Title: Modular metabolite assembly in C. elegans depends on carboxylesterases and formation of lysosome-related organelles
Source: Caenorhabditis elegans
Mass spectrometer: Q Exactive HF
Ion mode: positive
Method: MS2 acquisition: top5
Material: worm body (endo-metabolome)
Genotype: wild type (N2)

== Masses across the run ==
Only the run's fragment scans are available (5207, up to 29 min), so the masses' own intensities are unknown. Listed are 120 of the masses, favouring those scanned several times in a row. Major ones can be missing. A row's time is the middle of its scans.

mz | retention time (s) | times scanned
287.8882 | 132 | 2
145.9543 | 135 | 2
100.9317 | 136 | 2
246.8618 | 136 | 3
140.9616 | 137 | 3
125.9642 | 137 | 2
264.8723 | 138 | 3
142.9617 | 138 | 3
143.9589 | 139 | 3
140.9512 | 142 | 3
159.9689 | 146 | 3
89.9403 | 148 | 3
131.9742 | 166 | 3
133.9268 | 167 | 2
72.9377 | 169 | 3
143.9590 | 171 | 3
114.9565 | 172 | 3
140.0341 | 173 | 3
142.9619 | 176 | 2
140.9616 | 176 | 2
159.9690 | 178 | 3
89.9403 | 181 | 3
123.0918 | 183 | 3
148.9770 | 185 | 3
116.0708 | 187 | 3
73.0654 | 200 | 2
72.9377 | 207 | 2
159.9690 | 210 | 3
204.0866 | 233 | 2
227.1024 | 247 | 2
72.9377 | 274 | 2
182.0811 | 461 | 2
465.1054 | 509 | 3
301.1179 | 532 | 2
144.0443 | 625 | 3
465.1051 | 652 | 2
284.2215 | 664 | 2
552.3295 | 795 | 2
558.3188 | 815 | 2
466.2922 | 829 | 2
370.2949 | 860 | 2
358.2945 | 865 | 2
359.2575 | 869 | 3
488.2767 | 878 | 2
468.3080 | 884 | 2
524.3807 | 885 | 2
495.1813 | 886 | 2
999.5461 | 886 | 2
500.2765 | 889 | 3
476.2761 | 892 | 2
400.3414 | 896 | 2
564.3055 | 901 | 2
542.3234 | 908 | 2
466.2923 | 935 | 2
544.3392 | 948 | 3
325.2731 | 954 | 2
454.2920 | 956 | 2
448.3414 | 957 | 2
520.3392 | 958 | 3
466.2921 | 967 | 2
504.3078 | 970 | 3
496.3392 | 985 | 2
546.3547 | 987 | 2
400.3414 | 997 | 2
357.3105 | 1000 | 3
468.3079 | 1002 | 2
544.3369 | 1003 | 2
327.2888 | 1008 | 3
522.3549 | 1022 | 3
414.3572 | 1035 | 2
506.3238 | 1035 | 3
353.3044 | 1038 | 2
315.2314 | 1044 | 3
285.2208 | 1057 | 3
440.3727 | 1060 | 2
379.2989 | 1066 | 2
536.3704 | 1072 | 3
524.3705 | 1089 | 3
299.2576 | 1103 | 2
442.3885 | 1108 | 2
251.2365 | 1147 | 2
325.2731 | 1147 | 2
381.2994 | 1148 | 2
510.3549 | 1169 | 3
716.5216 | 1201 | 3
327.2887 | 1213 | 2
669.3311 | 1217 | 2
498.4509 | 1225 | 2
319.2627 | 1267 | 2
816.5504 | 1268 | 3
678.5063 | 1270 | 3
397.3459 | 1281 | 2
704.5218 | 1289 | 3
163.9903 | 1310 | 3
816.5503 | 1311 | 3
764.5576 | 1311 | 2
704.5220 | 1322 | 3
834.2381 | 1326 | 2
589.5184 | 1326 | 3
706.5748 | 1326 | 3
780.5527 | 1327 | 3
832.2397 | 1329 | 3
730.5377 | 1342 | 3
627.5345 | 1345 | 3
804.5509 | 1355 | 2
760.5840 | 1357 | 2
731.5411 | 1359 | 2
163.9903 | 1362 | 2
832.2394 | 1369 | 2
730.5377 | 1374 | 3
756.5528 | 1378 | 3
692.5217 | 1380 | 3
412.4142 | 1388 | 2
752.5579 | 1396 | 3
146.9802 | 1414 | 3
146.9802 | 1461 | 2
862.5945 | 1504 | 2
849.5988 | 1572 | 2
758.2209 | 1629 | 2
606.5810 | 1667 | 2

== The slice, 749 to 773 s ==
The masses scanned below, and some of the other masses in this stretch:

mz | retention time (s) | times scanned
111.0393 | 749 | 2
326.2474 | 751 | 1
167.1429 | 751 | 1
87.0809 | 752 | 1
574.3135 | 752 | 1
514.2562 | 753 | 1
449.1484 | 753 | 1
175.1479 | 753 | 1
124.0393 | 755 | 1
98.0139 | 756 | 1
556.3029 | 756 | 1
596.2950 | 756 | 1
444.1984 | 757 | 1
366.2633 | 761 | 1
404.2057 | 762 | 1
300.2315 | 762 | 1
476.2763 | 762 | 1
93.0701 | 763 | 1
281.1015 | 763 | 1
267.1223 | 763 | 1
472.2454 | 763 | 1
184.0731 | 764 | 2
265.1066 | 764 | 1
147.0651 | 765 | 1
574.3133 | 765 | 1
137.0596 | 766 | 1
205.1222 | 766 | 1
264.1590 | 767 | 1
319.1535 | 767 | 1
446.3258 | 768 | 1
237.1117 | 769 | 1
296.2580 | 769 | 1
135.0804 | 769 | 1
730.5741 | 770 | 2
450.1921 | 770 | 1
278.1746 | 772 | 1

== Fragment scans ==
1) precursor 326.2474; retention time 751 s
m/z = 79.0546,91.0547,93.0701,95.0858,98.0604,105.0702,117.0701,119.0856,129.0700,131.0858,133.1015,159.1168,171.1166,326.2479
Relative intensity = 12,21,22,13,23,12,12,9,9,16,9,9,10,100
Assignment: Ion formula probably C22H32NO+.

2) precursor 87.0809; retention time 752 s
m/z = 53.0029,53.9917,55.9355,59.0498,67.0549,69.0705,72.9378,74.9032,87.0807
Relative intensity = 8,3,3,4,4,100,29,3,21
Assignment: Precursor loses H2O to 69.0705. Small ions: 69.0705 C5H9+.

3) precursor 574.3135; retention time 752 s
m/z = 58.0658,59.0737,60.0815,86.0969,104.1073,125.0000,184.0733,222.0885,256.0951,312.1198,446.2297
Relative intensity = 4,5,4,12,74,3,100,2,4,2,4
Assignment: Ion C28H49NO9P+, likely [M+H]+ of C28H48NO9P; structure open.

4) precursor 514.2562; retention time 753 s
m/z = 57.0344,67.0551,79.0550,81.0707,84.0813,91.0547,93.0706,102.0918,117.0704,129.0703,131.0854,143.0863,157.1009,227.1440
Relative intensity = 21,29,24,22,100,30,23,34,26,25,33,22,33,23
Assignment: Small ions: 131.0854 C10H11+, 117.0704 C9H9+, 102.0918 C5H12NO+, 91.0547 C7H7+, 84.0813 C5H10N+. Often a marker: 91.0547 (benzyl or tropylium), 84.0813 (lysine or pipecolate immonium); isomers are possible. Formula candidates: C25H41NO8P+, score 0.38.

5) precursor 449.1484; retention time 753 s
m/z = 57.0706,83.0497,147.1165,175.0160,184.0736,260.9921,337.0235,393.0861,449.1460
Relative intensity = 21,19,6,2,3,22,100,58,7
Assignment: Ion formula probably C19H31O8P2+.

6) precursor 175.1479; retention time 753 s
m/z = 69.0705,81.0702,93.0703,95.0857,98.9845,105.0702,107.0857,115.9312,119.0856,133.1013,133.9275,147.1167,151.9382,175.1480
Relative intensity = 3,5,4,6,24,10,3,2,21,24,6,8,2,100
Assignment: Precursor loses C2H4 to 147.1167, C3H6 to 133.1013, C4H8 to 119.0856, C5H8 to 107.0857. Peaks explained: 133.1013 C10H13+, 119.0856 C9H11+. The ion is C13H19+.
Candidates for C13H20O [M+H-H2O]+, with the chance of each: Ionone, CC(=O)C=CC1C(C)=CCCC1(C)C, p=10%; 2,4,7-Tridecatrienal, CCCCCC=CCC=CC=CC=O, p=6%; CCC=CC=CC=CC=CC(O)CC (in silico), p=4%; 6-prop-1-en-2-yl-2,3,4,4a,5,6,7,8-octahydronaphthalen-2-ol, C=C(C)C1CCC2=CC(O)CCC2C1, p=4%; C=CC=CCC(O)C=CC=CCCC (in silico), p=3%; other, p=73%

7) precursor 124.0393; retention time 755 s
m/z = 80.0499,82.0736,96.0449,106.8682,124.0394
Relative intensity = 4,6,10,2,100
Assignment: Assigned ions: 96.0449 C5H6NO+, 80.0499 C5H6N+. Ion C6H6NO2+, likely [M+H]+ of C6H5NO2; structure open.
Candidates for C6H5NO2 [M+H]+, with the chance of each: nicotinic acid, O=C(O)c1cccnc1, p=48%; Isonicotinic acid, O=C(O)c1ccncc1, p=14%; 2-Hydroxy-4-imino-2,5-cyclohexadienone, NC1=CC(=O)C(=O)C=C1, p=3%; other, p=35%

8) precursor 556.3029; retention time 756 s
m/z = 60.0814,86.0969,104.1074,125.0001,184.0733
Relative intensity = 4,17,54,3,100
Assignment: Comes out with scan 3, and the two masses fit one molecule, C28H48NO9P, as [M+H]+ there and [M+H-H2O]+ here. That would make the ion C28H47NO8P+.

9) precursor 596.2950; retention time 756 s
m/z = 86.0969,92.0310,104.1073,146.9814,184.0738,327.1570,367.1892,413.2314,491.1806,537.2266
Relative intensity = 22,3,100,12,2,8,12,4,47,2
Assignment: Elutes with scan 3, and together they fit one molecule, C28H48NO9P, as [M+H]+ there and [M+Na]+ here. That would make the ion C28H48NNaO9P+.

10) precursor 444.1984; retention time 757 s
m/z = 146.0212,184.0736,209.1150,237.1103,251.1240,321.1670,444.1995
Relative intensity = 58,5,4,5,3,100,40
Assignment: Not annotated.

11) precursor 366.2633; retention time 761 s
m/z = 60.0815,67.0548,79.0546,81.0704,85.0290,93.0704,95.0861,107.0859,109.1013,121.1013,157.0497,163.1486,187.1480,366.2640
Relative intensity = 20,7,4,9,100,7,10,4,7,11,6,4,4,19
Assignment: Peaks explained: 85.0290 C4H5O2+, 60.0815 C3H10N+. The ion is C21H36NO4+. Likely class: Fatty Acyls.

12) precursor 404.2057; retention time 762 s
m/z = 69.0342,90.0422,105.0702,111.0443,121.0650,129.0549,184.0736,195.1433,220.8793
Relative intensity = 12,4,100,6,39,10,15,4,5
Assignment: Fragment formulas: 129.0549 C6H9O3+, 121.0650 C8H9O+, 111.0443 C6H7O2+, 105.0702 C8H9+, 69.0342 C4H5O+. Ion C22H30NO6+, likely [M+NH4]+ of C22H26O6; structure open.
Candidates for C22H26O6 [M+NH4]+, with the chance of each: Cc1ccc(C2OC3COC(c4ccc(C)cc4)OC3C(C(O)CO)O2)cc1, p=28%; Cc1ccc(C2OCC(C(O)C(O)C3COC(c4ccc(C)cc4)O3)O2)cc1, p=9%; Cc1ccccc1C1OC2COC(c3ccccc3C)OC2C(C(O)CO)O1, p=4%; Cc1ccc(C2OCC(C3OC(c4ccc(C)cc4)OC3C(O)CO)O2)cc1, p=3%; other, p=56%

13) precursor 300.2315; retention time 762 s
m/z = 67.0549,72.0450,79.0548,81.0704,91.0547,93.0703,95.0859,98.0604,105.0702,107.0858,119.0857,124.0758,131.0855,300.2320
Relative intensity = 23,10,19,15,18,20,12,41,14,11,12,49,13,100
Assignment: The ion is C20H30NO+.

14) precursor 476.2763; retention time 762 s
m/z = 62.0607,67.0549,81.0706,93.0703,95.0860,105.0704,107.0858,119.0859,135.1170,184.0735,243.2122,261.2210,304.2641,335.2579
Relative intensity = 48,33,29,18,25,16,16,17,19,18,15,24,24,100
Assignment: Precursor loses C2H8NO4P to 335.2579. Fragment formulas: 67.0549 C5H7+, 62.0607 C2H8NO+. The ion is C23H43NO7P+. Likely class: Glycerophospholipids.

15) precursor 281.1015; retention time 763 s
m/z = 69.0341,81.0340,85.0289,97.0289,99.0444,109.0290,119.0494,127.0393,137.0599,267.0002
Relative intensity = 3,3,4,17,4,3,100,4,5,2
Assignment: The ion is C14H17O6+.

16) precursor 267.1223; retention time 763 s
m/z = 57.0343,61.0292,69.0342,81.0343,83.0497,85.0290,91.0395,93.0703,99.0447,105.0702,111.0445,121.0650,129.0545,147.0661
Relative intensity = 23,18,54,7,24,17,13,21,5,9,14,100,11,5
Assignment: Peaks explained: 121.0650 C8H9O+, 83.0497 C5H7O+, 69.0342 C4H5O+. The ion is C14H19O5+.
Candidates for C14H20O6 [M+H-H2O]+, with the chance of each: Cc1ccc(C2OC(CO)C(O)C(C(O)CO)O2)cc1, p=5%; Cc1ccc(C2OCC(O)C(C(O)C(O)CO)O2)cc1, p=5%; other, p=90%

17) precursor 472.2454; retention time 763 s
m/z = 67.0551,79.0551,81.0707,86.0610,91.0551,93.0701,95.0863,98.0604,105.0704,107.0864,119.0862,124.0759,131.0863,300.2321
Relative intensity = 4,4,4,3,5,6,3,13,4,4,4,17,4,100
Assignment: Small ions: 124.0759 C7H10NO+, 98.0604 C5H8NO+, 93.0701 C7H9+.

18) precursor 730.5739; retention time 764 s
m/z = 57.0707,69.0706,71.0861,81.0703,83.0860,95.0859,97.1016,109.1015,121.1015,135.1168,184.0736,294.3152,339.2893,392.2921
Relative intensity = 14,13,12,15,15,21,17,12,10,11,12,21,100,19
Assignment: Fragments: 97.1016 C7H13+, 95.0859 C7H11+, 83.0860 C6H11+. The ion is C41H81NO7P+. Likely class: Glycerophospholipids.

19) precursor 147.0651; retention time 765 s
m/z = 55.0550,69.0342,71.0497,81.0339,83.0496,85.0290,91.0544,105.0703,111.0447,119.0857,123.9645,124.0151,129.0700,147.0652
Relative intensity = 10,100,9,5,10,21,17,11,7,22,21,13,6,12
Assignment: The ion is C6H11O4+.
Candidates, with the chance of each: Arabino-2-deoxyhexose, OCC1OC(O)CC(O)C1O as [M+H-H2O]+, p=21%; Isosorbide, OC1COC2C(O)COC12 as [M+H]+, p=19%; 2-[(1R)-1,2-dihydroxyethyl]oxolane-3,4-diol, OCC(O)C1OCC(O)C1O as [M+H-H2O]+, p=13%; 1,5-anhydro-glucitol, OCC1OCC(O)C(O)C1O as [M+H-H2O]+, p=10%; 2-deoxyglucose, O=CCC(O)C(O)C(O)CO as [M+H-H2O]+, p=3%; other, p=34%

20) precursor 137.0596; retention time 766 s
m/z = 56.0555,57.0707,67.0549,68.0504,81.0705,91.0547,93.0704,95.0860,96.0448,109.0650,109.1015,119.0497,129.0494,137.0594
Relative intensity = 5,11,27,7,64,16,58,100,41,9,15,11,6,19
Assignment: Precursor loses H2O to 119.0497, CO2 to 93.0704, CH2O2 to 91.0547. The ion is C8H9O2+. May be an in-source fragment.

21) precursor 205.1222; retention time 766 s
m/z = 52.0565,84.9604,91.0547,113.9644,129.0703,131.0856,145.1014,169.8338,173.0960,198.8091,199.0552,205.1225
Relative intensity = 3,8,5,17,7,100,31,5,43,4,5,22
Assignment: Assigned ions: 173.0960 C12H13O+, 145.1014 C11H13+, 131.0856 C10H11+, 129.0703 C10H9+. The ion is C13H17O2+.

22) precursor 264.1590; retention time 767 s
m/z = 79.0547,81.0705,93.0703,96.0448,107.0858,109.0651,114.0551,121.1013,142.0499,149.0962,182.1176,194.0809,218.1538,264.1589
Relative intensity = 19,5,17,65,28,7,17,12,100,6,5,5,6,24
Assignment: The ion is C15H22NO3+.

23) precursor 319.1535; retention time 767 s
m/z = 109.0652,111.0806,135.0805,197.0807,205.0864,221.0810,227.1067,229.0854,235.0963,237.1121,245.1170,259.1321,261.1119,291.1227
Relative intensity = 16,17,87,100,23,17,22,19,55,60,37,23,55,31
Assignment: Precursor loses C2H4 to 291.1227. Ion C18H23O5+, likely [M+H]+ of C18H22O5; structure open.

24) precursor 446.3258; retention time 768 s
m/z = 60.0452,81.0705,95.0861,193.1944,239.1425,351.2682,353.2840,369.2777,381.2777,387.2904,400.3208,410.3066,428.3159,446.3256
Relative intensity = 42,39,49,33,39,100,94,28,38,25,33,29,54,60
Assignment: The ion is C27H44NO4+.

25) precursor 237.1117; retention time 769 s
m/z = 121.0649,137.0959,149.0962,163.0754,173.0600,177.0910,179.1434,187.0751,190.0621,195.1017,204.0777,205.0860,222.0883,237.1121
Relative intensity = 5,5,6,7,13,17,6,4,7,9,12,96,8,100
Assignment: The ion is C13H17O4+. Likely class: Benzopyrans.

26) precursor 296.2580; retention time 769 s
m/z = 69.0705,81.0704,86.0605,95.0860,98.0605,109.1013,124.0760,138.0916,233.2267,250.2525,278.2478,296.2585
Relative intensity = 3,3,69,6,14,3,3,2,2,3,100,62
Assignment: Precursor loses H2O to 278.2478. The ion is C18H34NO2+.

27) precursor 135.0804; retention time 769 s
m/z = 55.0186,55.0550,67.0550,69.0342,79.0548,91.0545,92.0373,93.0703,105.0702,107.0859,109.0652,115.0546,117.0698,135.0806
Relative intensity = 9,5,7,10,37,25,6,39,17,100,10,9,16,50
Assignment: Fragment formulas: 117.0698 C9H9+, 107.0859 C8H11+, 105.0702 C8H9+, 93.0703 C7H9+, 91.0545 C7H7+, 79.0548 C6H7+. The ion is C9H11O+.

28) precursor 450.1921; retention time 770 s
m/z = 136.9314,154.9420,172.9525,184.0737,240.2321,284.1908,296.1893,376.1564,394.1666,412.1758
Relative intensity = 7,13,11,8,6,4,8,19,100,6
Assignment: Ion formula probably C27H24N5O2+.
Candidates for C27H23N5O2 [M+H]+, with the chance of each: CCC(=O)N1CCc2ccc(-n3c(=O)ccc4cnc5ccc(-c6cnn(C)c6)cc5c43)cc21, p=39%; other, p=61%

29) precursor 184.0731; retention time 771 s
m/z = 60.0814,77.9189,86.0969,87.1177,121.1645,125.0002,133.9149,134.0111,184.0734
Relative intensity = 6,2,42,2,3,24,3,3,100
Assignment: C5H15NO4P, seen as [M]+; assigned to Phosphocholine, C[N+](C)(C)CCOP(=O)([O-])O.
Candidates for C5H14NO4P [M]+, with the chance of each: Phosphocholine, C[N+](C)(C)CCOP(=O)([O-])O, p=94%; other, p=6%

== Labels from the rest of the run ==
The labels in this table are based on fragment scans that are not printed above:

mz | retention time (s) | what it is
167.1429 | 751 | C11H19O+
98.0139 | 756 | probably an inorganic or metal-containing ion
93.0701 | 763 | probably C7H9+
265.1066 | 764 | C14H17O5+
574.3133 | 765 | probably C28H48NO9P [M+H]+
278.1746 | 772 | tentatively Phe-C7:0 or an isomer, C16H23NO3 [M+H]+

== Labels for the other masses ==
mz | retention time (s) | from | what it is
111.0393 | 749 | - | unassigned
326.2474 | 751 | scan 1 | tentatively C22H32NO+
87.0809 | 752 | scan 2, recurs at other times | unassigned (perhaps background, or a peak's tail)
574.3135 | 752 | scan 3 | probably C28H48NO9P [M+H]+
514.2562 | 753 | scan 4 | unassigned
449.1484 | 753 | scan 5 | tentatively C19H31O8P2+
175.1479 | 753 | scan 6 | C13H19+
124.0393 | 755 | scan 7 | probably C6H5NO2 [M+H]+
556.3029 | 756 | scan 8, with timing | probably [M+H-H2O]+ of the molecule that gives 574.3135 (C28H48NO9P)
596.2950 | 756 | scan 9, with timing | probably [M+Na]+ of the molecule that gives 574.3135 (C28H48NO9P)
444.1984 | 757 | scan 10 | unassigned
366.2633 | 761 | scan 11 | C21H36NO4+
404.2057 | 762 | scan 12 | probably C22H26O6 [M+NH4]+
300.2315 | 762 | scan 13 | C20H30NO+
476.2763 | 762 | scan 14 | C23H43NO7P+
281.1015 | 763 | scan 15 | C14H17O6+
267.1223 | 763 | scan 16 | C14H19O5+
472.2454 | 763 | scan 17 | unassigned
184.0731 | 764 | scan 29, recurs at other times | Phosphocholine, C5H15NO4P [M]+ (perhaps background, or a peak's tail)
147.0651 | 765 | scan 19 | C6H11O4+
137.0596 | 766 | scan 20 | C8H9O2+
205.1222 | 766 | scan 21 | C13H17O2+
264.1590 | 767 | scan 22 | C15H22NO3+
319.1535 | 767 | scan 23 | probably C18H22O5 [M+H]+
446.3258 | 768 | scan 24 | C27H44NO4+
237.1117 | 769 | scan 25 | C13H17O4+
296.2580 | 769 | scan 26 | probably C18H34NO2+
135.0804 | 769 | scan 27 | C9H11O+
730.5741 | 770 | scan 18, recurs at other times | C41H81NO7P+ (perhaps background, or a peak's tail)
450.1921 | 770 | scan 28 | tentatively C27H24N5O2+

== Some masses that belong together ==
- At 752 s, 3 masses probably come from one molecule, C28H48NO9P: 574.3135 [M+H]+, 596.2950 [M+Na]+ and 556.3029 [M+H-H2O]+.